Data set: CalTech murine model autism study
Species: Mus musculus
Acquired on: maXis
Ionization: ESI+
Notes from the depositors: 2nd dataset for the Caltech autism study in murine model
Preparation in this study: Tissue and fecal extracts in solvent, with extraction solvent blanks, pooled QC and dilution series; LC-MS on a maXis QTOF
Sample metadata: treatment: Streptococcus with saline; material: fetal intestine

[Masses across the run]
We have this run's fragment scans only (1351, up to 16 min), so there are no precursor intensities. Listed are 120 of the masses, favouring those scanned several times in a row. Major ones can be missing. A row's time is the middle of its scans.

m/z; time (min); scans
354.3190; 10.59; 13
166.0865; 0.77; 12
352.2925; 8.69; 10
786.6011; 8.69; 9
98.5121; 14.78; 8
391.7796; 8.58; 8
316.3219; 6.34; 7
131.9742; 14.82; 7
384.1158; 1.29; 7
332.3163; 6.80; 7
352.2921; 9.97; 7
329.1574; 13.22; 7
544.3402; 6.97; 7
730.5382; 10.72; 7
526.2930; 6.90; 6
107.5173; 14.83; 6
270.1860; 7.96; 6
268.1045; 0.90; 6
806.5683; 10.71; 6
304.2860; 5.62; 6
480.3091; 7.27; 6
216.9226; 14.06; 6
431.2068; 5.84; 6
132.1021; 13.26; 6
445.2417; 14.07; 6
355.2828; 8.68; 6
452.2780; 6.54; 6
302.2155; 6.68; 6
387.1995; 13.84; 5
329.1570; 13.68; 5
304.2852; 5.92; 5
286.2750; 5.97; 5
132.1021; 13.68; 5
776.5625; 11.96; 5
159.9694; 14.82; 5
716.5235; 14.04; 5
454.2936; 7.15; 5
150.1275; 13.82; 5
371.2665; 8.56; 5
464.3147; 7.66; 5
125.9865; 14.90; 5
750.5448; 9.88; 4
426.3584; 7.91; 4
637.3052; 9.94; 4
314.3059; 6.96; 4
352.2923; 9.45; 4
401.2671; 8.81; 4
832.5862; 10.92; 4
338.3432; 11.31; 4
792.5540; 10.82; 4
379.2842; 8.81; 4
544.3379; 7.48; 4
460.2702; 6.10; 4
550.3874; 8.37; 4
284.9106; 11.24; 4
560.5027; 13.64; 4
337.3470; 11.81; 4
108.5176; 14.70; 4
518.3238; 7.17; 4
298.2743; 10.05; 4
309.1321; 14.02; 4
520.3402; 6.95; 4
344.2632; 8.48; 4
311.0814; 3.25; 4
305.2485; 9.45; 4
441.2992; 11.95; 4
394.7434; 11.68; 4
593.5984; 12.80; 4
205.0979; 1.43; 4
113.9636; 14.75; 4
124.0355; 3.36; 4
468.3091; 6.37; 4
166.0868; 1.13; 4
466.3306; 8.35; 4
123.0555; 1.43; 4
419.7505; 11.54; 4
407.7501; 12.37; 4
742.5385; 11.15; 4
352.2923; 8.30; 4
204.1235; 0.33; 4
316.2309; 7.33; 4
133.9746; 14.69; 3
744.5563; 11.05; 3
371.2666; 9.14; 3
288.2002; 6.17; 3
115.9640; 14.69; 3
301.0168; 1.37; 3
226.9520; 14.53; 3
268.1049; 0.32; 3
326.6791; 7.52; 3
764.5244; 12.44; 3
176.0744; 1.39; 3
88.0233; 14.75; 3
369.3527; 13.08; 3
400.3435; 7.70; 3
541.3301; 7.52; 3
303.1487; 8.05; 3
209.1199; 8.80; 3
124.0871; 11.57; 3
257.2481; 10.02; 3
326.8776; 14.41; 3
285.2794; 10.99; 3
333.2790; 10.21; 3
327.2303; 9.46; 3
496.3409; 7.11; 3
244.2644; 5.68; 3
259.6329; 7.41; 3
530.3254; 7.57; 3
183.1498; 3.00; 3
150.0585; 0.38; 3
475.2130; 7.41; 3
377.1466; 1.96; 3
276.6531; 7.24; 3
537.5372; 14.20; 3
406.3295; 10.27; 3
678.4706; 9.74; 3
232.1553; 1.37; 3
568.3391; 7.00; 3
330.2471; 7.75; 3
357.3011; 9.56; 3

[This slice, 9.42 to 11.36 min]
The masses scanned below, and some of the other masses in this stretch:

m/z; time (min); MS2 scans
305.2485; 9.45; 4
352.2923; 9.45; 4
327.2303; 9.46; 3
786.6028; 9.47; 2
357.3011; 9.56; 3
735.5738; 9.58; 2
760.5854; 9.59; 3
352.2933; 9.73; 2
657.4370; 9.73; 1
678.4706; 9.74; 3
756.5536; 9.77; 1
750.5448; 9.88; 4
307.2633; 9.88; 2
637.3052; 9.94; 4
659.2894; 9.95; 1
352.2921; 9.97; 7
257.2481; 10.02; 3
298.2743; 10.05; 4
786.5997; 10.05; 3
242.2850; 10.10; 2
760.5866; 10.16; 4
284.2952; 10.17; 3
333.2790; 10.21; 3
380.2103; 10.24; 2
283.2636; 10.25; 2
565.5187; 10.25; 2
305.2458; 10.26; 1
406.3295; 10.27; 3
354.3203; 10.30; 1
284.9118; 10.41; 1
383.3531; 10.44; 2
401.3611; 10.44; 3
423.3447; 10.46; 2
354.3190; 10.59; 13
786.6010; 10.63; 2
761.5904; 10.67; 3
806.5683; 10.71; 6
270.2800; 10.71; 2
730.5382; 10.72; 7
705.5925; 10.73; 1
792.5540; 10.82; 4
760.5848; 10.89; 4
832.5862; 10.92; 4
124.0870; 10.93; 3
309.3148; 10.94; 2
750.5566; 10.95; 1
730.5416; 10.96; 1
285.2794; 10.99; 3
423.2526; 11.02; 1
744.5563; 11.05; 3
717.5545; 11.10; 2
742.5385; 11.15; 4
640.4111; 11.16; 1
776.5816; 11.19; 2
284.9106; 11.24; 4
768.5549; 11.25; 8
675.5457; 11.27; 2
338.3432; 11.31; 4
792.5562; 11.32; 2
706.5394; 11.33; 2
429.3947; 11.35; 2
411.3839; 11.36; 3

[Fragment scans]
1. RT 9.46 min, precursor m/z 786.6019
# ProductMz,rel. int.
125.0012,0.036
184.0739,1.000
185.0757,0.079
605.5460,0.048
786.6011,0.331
Lipid: PC 36:2 (C44H84NO8P, [M+H]+).
Annotated peaks:
  184.0739 = C5H15NO4P+
  786.6011 = C44H85NO8P+ precursor

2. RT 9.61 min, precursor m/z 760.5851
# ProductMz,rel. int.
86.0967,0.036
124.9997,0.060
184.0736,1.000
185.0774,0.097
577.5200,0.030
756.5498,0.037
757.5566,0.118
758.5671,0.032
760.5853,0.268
phosphatidylcholine; PC 34:1; C42H82NO8P; [M+H]+.
Annotated peaks:
  124.9997 = C2H6O4P+
  184.0736 = C5H15NO4P+
  760.5853 = C42H83NO8P+ precursor

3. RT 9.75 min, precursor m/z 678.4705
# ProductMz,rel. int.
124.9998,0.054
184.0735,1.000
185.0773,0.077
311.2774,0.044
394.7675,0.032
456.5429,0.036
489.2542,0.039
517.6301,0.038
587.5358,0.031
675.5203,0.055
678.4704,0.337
Tentative composition C35H69NO9P+. Class: Glycerophospholipids.
Annotated peaks:
  124.9998 = C2H6O4P+
  184.0735 = C5H15NO4P+
  678.4704 = C35H69NO9P+ precursor

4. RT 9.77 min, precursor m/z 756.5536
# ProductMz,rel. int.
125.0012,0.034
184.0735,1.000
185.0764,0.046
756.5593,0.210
Fragments are those of a phosphatidylcholine. Mass fits PC 34:3, C42H78NO8P, as [M+H]+.
Annotated peaks:
  184.0735 = C5H15NO4P+
  756.5593 = C42H79NO8P+ precursor

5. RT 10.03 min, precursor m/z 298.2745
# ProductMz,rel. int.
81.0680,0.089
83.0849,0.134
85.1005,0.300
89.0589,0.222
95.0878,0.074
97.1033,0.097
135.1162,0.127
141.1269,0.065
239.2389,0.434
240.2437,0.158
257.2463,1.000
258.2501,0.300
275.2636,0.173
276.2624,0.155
Ion formula C18H36NO2+; adduct and structure open.
Annotated peaks:
  83.0849 = C6H11+
  85.1005 = C6H13+
  135.1162 = C10H15+
  141.1269 = C9H17O+
  257.2463 = C16H33O2+ loss of C2H3N

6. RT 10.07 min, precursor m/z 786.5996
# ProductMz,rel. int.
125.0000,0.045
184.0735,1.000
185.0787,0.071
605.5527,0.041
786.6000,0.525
Lipid: PC 36:2 (C44H84NO8P, [M+H]+). Only the total of carbons and double bonds is known.
Annotated peaks:
  125.0000 = C2H6O4P+
  184.0735 = C5H15NO4P+
  786.6000 = C44H85NO8P+ precursor

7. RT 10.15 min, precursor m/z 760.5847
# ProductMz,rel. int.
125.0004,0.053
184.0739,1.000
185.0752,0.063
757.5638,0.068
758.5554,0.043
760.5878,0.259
[M+H]+ of PC 34:1, C42H82NO8P (rule-based lipid annotation).
Annotated peaks:
  125.0004 = C2H6O4P+
  184.0739 = C5H15NO4P+
  760.5878 = C42H83NO8P+ precursor

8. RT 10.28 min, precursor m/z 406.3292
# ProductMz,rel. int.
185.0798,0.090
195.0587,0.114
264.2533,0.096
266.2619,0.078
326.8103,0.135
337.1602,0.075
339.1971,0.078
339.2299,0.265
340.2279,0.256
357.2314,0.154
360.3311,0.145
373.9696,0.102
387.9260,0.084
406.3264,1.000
Ion formula C23H45NNaO3+; adduct and structure open. Another ion of the same compound would help confirm this. Some main peaks are unassigned, so the spectrum may be mixed.

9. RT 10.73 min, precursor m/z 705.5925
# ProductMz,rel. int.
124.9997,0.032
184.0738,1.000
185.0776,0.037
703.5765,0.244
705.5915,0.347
Lipid: SM 34:0;O2 (C39H81N2O6P, [M+H]+).
Annotated peaks:
  184.0738 = C5H15NO4P+
  705.5915 = C39H82N2O6P+ precursor

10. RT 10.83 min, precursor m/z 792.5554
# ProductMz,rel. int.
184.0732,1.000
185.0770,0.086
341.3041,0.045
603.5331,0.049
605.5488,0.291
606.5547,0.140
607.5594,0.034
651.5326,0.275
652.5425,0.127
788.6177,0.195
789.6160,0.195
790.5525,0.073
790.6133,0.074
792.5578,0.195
Ion formula C45H79NO8P+; adduct and structure open. Class: Glycerophospholipids.
Annotated peaks:
  184.0732 = C5H15NO4P+
  341.3041 = C21H41O3+
  603.5331 = C39H71O4+
  605.5488 = C39H73O4+
  651.5326 = C43H71O4+
  652.5425 = C39H75NO4P+
  792.5578 = C45H79NO8P+ precursor

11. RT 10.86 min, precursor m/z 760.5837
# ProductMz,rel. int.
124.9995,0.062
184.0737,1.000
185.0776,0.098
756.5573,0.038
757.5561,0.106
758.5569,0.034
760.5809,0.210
Fragments are those of a phosphatidylcholine. Mass fits PC 34:1, C42H82NO8P, as [M+H]+.
Annotated peaks:
  124.9995 = C2H6O4P+
  184.0737 = C5H15NO4P+
  760.5809 = C42H83NO8P+ precursor

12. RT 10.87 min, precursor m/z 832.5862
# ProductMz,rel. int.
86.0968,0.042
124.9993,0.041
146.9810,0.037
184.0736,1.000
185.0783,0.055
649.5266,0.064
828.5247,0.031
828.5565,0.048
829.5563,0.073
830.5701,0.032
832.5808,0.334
C48H83NO8P+; most likely C48H82NO8P as [M+H]+. No structure assigned. Class: Glycerophospholipids.
Annotated peaks:
  86.0968 = C5H12N+
  124.9993 = C2H6O4P+
  184.0736 = C5H15NO4P+
  832.5808 = C48H83NO8P+ precursor

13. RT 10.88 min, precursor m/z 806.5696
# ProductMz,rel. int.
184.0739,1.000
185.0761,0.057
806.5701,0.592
phosphatidylcholine; PC 38:6; C46H80NO8P; [M+H]+. Only the total of carbons and double bonds is known.
Annotated peaks:
  184.0739 = C5H15NO4P+
  806.5701 = C46H81NO8P+ precursor

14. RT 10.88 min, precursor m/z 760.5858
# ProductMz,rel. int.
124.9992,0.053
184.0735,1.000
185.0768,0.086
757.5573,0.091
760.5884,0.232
Level 3: PC 34:1 | C42H82NO8P | [M+H]+.
Annotated peaks:
  124.9992 = C2H6O4P+
  184.0735 = C5H15NO4P+
  760.5884 = C42H83NO8P+ precursor

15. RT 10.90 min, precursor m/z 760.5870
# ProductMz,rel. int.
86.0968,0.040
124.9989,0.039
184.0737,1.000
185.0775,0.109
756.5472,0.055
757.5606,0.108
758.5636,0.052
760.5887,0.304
phosphatidylcholine; PC 34:1; C42H82NO8P; [M+H]+. Only the total of carbons and double bonds is known.
Annotated peaks:
  86.0968 = C5H12N+
  184.0737 = C5H15NO4P+
  760.5887 = C42H83NO8P+ precursor

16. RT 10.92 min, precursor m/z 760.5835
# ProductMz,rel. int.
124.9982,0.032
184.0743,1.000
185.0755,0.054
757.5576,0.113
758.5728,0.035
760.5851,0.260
phosphatidylcholine; PC 34:1; C42H82NO8P; [M+H]+. Only the total of carbons and double bonds is known.

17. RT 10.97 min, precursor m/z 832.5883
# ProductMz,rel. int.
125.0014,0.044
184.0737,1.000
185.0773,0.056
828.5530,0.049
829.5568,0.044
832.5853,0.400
Lipid: PC 40:7 (C48H82NO8P, [M+H]+).
Annotated peaks:
  184.0737 = C5H15NO4P+
  832.5853 = C48H83NO8P+ precursor

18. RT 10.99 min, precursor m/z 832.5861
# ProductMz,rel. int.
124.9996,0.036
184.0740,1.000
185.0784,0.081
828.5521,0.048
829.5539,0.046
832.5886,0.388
[M+H]+ of PC 40:7, C48H82NO8P (rule-based lipid annotation). Sum composition; the individual chains are not resolved.

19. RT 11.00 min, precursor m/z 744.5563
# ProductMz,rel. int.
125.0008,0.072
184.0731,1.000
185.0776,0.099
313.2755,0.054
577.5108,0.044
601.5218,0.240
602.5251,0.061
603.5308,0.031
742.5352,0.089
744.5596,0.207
Ion formula C41H79NO8P+; adduct and structure open. Class: Glycerophospholipids.
Annotated peaks:
  184.0731 = C5H15NO4P+
  744.5596 = C41H79NO8P+ precursor

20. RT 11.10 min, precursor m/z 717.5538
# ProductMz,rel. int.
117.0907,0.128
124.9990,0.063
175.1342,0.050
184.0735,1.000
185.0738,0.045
Tentative composition C39H78N2O7P+.
Annotated peaks:
  117.0907 = C6H13O2+
  124.9990 = C2H6O4P+
  184.0735 = C5H15NO4P+

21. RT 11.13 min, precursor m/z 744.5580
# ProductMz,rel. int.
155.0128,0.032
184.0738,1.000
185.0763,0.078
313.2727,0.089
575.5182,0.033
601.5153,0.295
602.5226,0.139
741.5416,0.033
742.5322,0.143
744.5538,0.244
C41H79NO8P+; most likely C41H78NO8P as [M+H]+. No structure assigned. Class: Glycerophospholipids.
Annotated peaks:
  184.0738 = C5H15NO4P+
  313.2727 = C19H37O3+
  744.5538 = C41H79NO8P+ precursor

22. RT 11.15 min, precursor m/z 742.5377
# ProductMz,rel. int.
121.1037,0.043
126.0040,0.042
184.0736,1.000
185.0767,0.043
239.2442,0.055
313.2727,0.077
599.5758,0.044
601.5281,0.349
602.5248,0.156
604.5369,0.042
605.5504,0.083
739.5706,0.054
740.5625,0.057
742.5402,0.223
Ion formula C41H77NO8P+; adduct and structure open. Class: Glycerophospholipids.
Annotated peaks:
  184.0736 = C5H15NO4P+
  313.2727 = C19H37O3+
  602.5248 = C35H73NO4P+
  605.5504 = C39H73O4+
  742.5402 = C41H77NO8P+ precursor

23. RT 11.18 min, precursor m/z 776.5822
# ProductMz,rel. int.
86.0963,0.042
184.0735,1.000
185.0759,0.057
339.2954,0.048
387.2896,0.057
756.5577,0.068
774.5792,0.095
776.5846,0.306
A weak lead: PC 34:1;O, C42H82NO9P, [M+H]+. This scan alone may not settle the call.
Annotated peaks:
  86.0963 = C5H12N+
  184.0735 = C5H15NO4P+
  387.2896 = C25H39O3+

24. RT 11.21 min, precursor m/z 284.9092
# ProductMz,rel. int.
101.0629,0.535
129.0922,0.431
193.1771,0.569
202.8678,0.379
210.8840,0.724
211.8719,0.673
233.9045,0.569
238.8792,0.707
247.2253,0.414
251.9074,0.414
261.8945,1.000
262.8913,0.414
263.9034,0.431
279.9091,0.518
Reads as inorganic or metal-containing ion.

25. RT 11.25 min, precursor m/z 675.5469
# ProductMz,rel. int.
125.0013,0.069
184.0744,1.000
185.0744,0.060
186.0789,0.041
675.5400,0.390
Likely the lipid SM 32:1;O2 (C37H75N2O6P, [M+H]+). This scan alone may not settle the call.

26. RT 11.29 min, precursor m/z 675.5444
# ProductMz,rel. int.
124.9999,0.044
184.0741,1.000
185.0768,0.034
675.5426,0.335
Level 3: SM 32:1;O2 | C37H75N2O6P | [M+H]+.
Annotated peaks:
  124.9999 = C2H6O4P+
  675.5426 = C37H76N2O6P+ precursor

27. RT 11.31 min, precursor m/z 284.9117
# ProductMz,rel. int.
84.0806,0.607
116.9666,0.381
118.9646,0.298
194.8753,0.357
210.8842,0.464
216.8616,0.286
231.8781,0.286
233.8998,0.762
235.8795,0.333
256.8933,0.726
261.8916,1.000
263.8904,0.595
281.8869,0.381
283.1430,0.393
Reads as inorganic or metal-containing ion.

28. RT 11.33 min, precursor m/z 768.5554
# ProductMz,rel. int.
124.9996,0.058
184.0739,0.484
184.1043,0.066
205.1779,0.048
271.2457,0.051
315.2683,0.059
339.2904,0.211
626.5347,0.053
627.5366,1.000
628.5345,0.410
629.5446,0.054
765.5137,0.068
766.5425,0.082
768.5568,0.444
Ion formula C43H79NO8P+; adduct and structure open. Class: Glycerophospholipids.
Annotated peaks:
  124.9996 = C2H6O4P+
  184.0739 = C5H15NO4P+
  315.2683 = C22H35O+
  339.2904 = C24H37N+•
  768.5568 = C43H79NO8P+ precursor

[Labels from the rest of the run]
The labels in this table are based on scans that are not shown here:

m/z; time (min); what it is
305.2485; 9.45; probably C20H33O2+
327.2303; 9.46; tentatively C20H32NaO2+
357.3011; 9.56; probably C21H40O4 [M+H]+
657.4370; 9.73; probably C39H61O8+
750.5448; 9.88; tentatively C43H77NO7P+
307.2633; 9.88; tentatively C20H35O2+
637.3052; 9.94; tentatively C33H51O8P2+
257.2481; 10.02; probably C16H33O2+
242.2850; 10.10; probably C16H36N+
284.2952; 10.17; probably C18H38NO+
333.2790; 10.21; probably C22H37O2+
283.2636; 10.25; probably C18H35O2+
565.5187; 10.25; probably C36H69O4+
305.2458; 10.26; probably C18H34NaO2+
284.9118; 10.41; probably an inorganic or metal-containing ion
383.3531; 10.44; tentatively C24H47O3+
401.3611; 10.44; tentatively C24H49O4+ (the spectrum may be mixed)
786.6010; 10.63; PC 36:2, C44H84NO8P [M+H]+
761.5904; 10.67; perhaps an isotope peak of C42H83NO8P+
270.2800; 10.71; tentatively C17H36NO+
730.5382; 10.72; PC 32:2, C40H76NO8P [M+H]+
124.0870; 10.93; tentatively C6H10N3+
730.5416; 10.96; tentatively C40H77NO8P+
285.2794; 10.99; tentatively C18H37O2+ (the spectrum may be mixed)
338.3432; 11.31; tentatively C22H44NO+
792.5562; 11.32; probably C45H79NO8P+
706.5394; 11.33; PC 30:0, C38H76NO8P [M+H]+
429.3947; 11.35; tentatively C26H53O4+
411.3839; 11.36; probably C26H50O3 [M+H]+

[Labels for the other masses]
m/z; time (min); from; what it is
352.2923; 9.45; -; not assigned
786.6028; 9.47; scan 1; PC 36:2, C44H84NO8P [M+H]+
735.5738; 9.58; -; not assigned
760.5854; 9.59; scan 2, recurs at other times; PC 34:1, C42H82NO8P [M+H]+ (perhaps background, or a peak's tail)
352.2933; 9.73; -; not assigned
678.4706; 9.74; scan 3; tentatively C35H69NO9P+
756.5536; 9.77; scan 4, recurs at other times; PC 34:3, C42H78NO8P [M+H]+ (perhaps background, or a peak's tail)
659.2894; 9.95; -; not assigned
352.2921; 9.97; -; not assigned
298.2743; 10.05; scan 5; C18H36NO2+
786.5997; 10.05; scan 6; PC 36:2, C44H84NO8P [M+H]+
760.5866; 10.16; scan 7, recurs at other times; PC 34:1, C42H82NO8P [M+H]+ (perhaps background, or a peak's tail)
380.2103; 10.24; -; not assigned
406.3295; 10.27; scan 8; probably C23H45NNaO3+ (the spectrum may be mixed)
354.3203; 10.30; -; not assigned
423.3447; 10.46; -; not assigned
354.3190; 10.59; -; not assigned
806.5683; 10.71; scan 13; PC 38:6, C46H80NO8P [M+H]+
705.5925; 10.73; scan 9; SM 34:0;O2, C39H81N2O6P [M+H]+
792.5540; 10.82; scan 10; C45H79NO8P+
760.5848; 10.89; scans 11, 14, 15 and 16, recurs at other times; PC 34:1, C42H82NO8P [M+H]+ (perhaps background, or a peak's tail)
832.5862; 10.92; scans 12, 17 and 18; PC 40:7, C48H82NO8P [M+H]+
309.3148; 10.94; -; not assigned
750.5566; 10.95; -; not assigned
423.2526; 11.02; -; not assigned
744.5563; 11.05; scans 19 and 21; probably C41H78NO8P [M+H]+
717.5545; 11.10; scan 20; tentatively C39H78N2O7P+
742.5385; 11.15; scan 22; C41H77NO8P+
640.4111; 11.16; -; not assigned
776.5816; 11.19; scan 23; tentatively PC 34:1;O, C42H82NO9P [M+H]+
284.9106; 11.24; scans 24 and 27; probably an inorganic or metal-containing ion
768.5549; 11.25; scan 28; C43H79NO8P+
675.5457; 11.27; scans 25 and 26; likely SM 32:1;O2, C37H75N2O6P [M+H]+